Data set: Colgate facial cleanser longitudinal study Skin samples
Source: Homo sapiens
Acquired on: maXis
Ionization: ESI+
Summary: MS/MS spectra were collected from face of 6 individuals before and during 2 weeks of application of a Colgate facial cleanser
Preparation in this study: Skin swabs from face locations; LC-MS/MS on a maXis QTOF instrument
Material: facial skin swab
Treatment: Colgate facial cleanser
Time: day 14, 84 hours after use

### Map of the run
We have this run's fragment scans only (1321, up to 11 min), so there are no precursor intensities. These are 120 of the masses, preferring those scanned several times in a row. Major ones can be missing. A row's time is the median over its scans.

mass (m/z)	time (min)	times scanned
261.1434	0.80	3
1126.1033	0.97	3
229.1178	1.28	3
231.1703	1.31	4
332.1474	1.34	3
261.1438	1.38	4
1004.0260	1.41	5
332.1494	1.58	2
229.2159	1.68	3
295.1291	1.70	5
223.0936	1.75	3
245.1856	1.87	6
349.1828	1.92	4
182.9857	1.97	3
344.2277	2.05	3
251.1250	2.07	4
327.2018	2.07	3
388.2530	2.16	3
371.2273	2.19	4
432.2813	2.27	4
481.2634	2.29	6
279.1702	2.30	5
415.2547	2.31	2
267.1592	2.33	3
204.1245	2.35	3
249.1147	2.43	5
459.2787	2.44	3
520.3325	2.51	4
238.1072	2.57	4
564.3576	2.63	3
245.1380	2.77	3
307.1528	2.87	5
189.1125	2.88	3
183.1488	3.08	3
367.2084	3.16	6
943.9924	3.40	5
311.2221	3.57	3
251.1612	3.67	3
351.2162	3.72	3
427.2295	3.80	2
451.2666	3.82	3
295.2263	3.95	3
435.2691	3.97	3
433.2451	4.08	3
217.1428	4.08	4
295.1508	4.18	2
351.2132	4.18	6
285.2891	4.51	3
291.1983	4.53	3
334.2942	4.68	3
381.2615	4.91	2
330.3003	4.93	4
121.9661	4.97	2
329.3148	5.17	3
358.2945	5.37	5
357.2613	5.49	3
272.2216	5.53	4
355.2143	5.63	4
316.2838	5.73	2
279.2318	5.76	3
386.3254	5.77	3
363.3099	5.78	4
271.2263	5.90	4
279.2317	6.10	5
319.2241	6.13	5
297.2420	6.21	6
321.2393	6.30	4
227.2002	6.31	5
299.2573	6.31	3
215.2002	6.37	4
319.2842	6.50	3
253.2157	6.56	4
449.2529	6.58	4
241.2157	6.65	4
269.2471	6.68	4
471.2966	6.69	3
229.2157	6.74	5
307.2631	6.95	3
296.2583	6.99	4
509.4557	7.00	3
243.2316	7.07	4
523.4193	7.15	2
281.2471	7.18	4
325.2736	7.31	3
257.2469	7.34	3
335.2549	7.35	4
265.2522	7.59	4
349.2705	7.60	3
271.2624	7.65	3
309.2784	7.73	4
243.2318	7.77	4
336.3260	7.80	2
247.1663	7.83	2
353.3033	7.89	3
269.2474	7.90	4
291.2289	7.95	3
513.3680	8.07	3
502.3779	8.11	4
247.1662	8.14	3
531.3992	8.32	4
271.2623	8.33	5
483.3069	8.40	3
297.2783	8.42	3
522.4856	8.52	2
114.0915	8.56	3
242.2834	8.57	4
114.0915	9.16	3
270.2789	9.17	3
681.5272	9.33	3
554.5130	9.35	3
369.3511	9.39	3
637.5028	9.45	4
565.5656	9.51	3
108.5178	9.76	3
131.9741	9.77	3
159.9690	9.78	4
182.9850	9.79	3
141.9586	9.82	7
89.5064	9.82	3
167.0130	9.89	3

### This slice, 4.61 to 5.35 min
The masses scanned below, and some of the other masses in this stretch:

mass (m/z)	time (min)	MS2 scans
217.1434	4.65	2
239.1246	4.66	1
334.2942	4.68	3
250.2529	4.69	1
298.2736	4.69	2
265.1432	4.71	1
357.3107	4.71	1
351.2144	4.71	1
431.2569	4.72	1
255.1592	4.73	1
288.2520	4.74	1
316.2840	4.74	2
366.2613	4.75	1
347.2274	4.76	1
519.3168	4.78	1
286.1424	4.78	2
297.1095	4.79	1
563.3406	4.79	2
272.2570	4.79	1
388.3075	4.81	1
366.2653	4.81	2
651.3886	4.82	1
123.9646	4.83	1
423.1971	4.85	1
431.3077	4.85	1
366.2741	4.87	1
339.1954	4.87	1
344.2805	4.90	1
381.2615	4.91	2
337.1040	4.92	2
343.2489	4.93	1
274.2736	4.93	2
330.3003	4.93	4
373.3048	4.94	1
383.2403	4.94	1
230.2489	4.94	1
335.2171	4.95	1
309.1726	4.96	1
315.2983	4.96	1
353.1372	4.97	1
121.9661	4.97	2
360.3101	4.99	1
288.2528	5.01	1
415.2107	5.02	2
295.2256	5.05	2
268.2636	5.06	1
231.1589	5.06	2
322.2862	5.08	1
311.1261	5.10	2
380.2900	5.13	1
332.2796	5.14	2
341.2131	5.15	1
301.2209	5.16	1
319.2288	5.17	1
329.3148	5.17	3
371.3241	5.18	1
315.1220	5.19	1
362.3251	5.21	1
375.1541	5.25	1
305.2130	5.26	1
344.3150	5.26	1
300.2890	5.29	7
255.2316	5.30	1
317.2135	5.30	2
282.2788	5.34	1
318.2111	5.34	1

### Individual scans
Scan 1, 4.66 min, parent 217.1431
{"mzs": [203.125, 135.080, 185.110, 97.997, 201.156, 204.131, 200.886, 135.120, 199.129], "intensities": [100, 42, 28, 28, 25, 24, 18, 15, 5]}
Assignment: Best ion formula, uncertain: C11H21O4+. Much of the strong signal is not assigned to this ion.

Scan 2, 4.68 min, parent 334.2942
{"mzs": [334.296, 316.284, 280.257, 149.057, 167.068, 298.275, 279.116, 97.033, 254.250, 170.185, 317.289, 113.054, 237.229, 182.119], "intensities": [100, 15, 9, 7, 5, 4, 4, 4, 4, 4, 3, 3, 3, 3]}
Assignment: Best ion formula, uncertain: C18H40NO4+.

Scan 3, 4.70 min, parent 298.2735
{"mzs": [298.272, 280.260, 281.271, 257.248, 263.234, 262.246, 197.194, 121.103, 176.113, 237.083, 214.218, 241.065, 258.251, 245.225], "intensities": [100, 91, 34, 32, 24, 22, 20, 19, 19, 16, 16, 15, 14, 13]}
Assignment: The ion is C18H36NO2+.

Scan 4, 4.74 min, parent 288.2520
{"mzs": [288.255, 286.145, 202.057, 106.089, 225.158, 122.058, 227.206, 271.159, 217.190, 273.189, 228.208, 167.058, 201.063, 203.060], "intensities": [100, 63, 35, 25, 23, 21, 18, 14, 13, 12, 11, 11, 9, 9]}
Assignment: The ion is C16H34NO3+. A better scan would help confirm this.

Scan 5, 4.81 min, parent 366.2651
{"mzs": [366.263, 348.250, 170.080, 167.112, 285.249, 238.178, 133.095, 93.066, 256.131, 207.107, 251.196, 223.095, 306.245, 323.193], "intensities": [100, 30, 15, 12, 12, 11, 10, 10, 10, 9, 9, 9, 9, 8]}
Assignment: Best ion formula, uncertain: C21H36NO4+. A better scan would help confirm this.

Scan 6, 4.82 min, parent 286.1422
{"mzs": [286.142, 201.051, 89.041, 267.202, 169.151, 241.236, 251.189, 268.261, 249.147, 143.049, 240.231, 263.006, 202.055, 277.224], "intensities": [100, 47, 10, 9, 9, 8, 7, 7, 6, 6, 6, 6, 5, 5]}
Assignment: The ion is C17H20NO3+. A better scan would help confirm this.

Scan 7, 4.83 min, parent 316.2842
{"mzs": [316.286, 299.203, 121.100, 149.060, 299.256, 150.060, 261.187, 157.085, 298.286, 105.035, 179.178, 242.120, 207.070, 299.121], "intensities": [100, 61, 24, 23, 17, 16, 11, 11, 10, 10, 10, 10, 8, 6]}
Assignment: Best ion formula, uncertain: C18H38NO3+.

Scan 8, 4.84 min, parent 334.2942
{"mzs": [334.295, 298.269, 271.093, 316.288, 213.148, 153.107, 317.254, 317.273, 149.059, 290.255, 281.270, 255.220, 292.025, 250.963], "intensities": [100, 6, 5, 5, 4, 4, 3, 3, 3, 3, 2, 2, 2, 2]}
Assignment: Best ion formula, uncertain: C18H40NO4+. A better scan would help confirm this.

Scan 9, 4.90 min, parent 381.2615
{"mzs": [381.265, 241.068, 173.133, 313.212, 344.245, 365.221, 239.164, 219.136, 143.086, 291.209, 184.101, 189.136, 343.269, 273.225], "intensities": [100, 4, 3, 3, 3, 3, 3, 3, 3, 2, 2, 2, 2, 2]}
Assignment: By mass alone: 173.133 C13H17+, 143.086 C11H11+.

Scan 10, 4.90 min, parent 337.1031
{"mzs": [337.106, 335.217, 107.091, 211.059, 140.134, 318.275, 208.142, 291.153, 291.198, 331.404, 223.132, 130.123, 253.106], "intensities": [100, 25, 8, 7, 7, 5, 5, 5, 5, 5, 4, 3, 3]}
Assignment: Best ion formula, uncertain: C18H18NaO5+. This ion alone may not settle the call.

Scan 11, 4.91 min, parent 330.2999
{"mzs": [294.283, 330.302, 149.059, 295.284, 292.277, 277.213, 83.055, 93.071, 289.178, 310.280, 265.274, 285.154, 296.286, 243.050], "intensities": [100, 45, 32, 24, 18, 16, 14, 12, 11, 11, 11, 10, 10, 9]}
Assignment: Best ion formula, uncertain: C19H40NO3+.

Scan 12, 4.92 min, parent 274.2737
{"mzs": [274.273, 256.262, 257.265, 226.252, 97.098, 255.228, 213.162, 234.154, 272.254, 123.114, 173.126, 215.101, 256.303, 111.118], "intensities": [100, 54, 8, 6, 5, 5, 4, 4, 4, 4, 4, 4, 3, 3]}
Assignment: C16H36NO2+; most likely C16H35NO2 as [M+H]+. No structure assigned. (p = 0.91).
Annotated peaks: 111.118: C8H15+; 226.252: C15H32N+ (loss of CH4O2); 256.262: C16H34NO+ (loss of H2O); 274.273: C16H36NO2+ (precursor)

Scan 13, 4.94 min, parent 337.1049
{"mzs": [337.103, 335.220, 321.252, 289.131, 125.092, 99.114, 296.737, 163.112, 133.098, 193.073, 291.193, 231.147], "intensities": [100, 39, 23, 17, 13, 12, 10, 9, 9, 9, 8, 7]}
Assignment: Best ion formula, uncertain: C18H18NaO5+. This ion alone may not settle the call.

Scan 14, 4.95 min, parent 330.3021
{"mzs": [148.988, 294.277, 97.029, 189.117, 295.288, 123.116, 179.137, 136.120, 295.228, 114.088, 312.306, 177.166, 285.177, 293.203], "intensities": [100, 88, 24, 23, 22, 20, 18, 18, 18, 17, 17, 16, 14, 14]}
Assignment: Best ion formula, uncertain: C19H40NO3+. A better scan would help confirm this. Much of the strong signal is not assigned to this ion.

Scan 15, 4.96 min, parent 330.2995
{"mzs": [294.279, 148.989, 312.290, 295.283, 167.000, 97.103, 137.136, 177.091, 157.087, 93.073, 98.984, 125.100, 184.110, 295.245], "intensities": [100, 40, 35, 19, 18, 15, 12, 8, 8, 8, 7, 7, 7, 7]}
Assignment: The ion is C19H40NO3+. (p = 0.97).
Annotated peaks: 294.279: C19H36NO+ (loss of 2 H2O); 312.290: C19H38NO2+ (loss of H2O)

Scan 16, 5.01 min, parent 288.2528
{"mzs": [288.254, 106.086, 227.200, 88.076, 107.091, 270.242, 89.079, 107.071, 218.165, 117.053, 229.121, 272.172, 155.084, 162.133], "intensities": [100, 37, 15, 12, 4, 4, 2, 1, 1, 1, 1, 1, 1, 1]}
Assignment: Lauryl diethanolamide, CCCCCCCCCCCC(=O)N(CCO)CCO or a close isomer (C16H33NO3, [M+H]+). (p = 0.97). Class: Fatty Acyls.
Structure candidates for C16H33NO3 [M+H]+, most likely first: Lauryl diethanolamide, CCCCCCCCCCCC(=O)N(CCO)CCO: 16%; not listed: 84%
Annotated peaks: 88.076: C4H10NO+; 106.086: C4H12NO2+ (loss of C12H22O); 107.071: C4H11O3+ (loss of C12H23N); 227.200: C14H27O2+ (loss of C2H7NO); 270.242: C16H32NO2+ (loss of H2O); 288.254: C16H34NO3+ (precursor)

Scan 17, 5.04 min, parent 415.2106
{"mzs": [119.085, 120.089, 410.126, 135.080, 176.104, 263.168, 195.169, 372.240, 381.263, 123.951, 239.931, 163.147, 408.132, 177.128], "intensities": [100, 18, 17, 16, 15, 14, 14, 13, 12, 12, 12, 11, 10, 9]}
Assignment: C24H31O6+; most likely C24H30O6 as [M+H]+. No structure assigned. (p = 0.80).
Annotated peaks: 119.085: C9H11+; 135.080: C9H11O+; 163.147: C12H19+; 177.128: C12H17O+

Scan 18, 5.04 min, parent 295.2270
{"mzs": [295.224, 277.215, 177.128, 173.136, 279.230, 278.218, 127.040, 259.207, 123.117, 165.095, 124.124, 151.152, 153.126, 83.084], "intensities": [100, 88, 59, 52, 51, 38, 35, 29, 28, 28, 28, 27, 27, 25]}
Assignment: The ion is C18H31O3+.

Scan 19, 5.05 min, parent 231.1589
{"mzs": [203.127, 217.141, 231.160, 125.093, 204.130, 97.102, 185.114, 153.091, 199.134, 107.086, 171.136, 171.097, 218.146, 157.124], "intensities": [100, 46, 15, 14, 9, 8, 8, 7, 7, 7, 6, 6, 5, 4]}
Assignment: Losses from the precursor: C2H4 to 203.127. By mass alone: 97.102 C7H13+.

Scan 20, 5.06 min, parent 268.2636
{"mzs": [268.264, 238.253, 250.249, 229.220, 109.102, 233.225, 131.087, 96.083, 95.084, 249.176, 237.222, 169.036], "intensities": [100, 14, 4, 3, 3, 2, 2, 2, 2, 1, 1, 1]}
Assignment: The ion is C17H34NO+. (p = 0.99).
Annotated peaks: 95.084: C7H11+ (loss of C10H23NO); 109.102: C8H13+ (loss of C9H21NO); 233.225: C17H29+ (loss of H2O + NH3); 237.222: C16H29O+ (loss of CH5N); 238.253: C16H32N+ (loss of CH2O); 268.264: C17H34NO+ (precursor)

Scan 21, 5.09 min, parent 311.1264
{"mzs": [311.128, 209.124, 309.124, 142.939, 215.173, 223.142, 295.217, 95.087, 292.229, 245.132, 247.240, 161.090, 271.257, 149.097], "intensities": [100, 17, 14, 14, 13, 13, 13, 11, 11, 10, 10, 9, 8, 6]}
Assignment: Best ion formula, uncertain: C19H19O4+. The call may need more than this one scan.

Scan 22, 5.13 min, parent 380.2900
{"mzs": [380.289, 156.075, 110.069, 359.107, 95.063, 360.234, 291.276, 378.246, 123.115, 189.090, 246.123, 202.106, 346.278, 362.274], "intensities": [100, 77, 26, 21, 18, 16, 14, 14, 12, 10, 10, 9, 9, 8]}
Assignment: C21H38N3O3+; most likely C21H37N3O3 as [M+H]+. No structure assigned.

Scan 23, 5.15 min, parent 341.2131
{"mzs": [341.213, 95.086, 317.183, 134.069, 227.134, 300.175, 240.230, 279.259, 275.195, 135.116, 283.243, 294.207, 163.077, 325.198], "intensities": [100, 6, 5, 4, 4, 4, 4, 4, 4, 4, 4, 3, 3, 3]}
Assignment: Best ion formula, uncertain: C17H34NaO3S+. This ion alone may not settle the call.

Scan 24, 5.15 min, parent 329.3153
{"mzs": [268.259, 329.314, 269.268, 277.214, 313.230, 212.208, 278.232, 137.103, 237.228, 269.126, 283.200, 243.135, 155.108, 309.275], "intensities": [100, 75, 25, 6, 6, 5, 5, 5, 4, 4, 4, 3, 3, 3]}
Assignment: Best ion formula, uncertain: C19H41N2O2+. This ion alone may not settle the call. Much of the strong signal is not assigned to this ion.

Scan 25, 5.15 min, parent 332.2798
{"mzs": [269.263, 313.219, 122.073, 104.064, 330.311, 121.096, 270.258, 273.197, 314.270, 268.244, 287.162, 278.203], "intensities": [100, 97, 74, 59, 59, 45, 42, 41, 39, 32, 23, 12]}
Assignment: Losses from the precursor: H2O to 314.270. By mass alone: 121.096 C4H13N2O2+.

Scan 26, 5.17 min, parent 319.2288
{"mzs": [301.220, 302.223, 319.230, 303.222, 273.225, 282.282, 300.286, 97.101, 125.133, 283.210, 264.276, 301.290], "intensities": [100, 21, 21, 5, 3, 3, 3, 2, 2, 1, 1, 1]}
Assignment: C17H35O3S+; most likely C17H34O3S as [M+H]+. No structure assigned. (p = 0.84).
Annotated peaks: 301.220: C17H33O2S+ (loss of H2O); 319.230: C17H35O3S+ (precursor)

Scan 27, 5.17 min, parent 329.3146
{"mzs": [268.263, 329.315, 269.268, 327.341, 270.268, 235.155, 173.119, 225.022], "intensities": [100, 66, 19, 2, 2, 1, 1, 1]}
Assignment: [M+H]+ of C19H40N2O2; probably N,N-dimethyl-3-(tetradecanoylamino)propan-1-amine oxide, CCCCCCCCCCCCCC(=O)NCCC[N+](C)(C)[O-] or a near isomer. (p = 0.80). Class: Fatty Acyls.
Annotated peaks: 268.263: C17H34NO+ (loss of C2H7NO); 329.315: C19H41N2O2+ (precursor)

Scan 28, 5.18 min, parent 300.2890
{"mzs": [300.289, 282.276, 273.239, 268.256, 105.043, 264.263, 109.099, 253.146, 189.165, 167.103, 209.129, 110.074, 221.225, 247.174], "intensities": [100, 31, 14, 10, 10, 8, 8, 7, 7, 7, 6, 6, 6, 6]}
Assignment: The ion is C18H38NO2+.

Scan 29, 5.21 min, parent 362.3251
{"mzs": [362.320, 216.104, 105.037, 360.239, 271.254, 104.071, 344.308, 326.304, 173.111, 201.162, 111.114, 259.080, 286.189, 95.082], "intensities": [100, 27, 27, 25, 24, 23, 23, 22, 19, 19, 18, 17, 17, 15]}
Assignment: Losses from the precursor: 2 H2O to 326.304. By mass alone: 104.071 C4H10NO2+.

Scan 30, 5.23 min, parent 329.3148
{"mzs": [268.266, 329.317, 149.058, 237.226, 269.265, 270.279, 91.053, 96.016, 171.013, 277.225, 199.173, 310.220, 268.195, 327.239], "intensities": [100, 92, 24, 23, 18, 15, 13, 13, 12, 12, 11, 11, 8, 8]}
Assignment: The ion is C19H41N2O2+. A better scan would help confirm this.

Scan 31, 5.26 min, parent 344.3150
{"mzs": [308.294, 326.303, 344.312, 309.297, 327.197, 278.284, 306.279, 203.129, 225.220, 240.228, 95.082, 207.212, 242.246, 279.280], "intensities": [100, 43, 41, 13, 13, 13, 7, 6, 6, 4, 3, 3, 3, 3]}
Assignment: C20H42NO3+; most likely C20H41NO3 as [M+H]+. No structure assigned. (p = 0.94).
Annotated peaks: 225.220: C15H29O+ (loss of C5H13NO2); 278.284: C19H36N+; 308.294: C20H38NO+ (loss of 2 H2O); 326.303: C20H40NO2+ (loss of H2O); 344.312: C20H42NO3+ (precursor)

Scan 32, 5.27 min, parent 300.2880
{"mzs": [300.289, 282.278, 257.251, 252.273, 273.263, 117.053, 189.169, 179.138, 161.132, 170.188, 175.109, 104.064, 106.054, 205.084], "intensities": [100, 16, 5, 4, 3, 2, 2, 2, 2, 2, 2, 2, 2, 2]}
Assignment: C18H38NO2+; most likely C18H37NO2 as [M+H]+. No structure assigned.

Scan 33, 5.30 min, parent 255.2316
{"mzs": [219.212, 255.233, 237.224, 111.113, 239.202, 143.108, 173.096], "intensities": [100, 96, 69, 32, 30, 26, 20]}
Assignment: The ion is C16H31O2+. A better scan would help confirm this.

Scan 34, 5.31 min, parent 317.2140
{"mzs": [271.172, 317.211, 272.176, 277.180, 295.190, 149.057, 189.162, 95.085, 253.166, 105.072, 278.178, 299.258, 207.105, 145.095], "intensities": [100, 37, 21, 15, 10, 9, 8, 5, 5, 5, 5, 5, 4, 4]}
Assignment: Best ion formula, uncertain: C17H33O3S+. A better scan would help confirm this. (p = 0.74).
Annotated peaks: 95.085: C7H11+; 105.072: C5H13S+; 189.162: C14H21+; 207.105: C9H19O3S+ (loss of C8H14); 271.172: C15H27O2S+ (loss of C2H6O); 317.211: C17H33O3S+ (precursor)

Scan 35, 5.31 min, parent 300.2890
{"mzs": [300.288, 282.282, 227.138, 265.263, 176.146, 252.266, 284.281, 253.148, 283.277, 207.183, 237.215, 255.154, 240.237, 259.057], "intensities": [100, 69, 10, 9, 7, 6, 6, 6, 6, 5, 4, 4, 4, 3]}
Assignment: The ion is C18H38NO2+.

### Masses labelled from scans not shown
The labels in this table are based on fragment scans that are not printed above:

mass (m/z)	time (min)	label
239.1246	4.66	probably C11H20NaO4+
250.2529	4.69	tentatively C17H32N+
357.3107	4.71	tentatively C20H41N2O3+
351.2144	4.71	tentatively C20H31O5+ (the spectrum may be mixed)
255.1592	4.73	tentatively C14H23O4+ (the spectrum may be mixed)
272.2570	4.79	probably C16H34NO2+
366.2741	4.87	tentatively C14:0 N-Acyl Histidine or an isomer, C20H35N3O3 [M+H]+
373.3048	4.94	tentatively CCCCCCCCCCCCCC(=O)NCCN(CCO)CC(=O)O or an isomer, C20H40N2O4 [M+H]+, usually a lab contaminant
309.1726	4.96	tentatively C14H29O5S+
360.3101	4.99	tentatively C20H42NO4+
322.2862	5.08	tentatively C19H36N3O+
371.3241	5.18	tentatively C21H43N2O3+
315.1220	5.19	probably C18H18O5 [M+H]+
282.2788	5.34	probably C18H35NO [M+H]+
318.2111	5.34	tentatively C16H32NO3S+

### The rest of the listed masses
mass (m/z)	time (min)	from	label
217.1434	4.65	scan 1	tentatively C11H21O4+ (the spectrum may be mixed)
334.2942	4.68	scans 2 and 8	tentatively C18H40NO4+
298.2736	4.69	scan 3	probably C18H36NO2+
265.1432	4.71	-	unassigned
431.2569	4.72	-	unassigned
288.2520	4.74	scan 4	probably C16H34NO3+
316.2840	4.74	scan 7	tentatively C18H38NO3+
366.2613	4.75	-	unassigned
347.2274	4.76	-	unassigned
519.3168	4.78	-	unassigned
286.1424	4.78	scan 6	probably C17H20NO3+
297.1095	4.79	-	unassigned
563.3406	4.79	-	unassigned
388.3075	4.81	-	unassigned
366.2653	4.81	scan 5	tentatively C21H36NO4+
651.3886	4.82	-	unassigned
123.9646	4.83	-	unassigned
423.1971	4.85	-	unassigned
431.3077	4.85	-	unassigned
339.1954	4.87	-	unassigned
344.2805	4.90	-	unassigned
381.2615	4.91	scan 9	unassigned
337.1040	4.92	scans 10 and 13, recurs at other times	tentatively C18H18NaO5+ (perhaps background, or a peak's tail)
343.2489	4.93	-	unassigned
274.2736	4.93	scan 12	probably C16H35NO2 [M+H]+
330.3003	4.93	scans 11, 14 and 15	tentatively C19H40NO3+
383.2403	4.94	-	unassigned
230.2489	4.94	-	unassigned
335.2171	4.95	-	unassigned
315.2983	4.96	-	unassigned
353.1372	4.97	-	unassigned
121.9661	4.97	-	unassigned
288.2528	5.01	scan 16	Lauryl diethanolamide or an isomer, C16H33NO3 [M+H]+, usually a lab contaminant
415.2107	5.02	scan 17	probably C24H30O6 [M+H]+
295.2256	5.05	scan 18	probably C18H31O3+
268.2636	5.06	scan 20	C17H34NO+
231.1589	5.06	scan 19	unassigned
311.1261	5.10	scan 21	tentatively C19H19O4+
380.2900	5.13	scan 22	probably C21H37N3O3 [M+H]+
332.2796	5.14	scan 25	unassigned
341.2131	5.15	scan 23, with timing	probably [M+Na]+ of the molecule that gives 319.2288 (C17H34O3S)
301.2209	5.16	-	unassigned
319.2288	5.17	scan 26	probably C17H34O3S [M+H]+
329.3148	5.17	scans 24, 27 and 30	likely N,N-dimethyl-3-(tetradecanoylamino)propan-1-amine oxide or an isomer, C19H40N2O2 [M+H]+, usually a lab contaminant
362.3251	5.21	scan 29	unassigned
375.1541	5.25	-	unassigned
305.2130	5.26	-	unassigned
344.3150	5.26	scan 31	probably C20H41NO3 [M+H]+
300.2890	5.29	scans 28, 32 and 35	probably C18H37NO2 [M+H]+
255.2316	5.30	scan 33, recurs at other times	probably C16H31O2+ (perhaps background, or a peak's tail)
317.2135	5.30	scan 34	tentatively C17H33O3S+

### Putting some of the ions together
- At 5.17 min, 2 masses probably come from one molecule, C17H34O3S: 319.2288 [M+H]+ and 341.2131 [M+Na]+.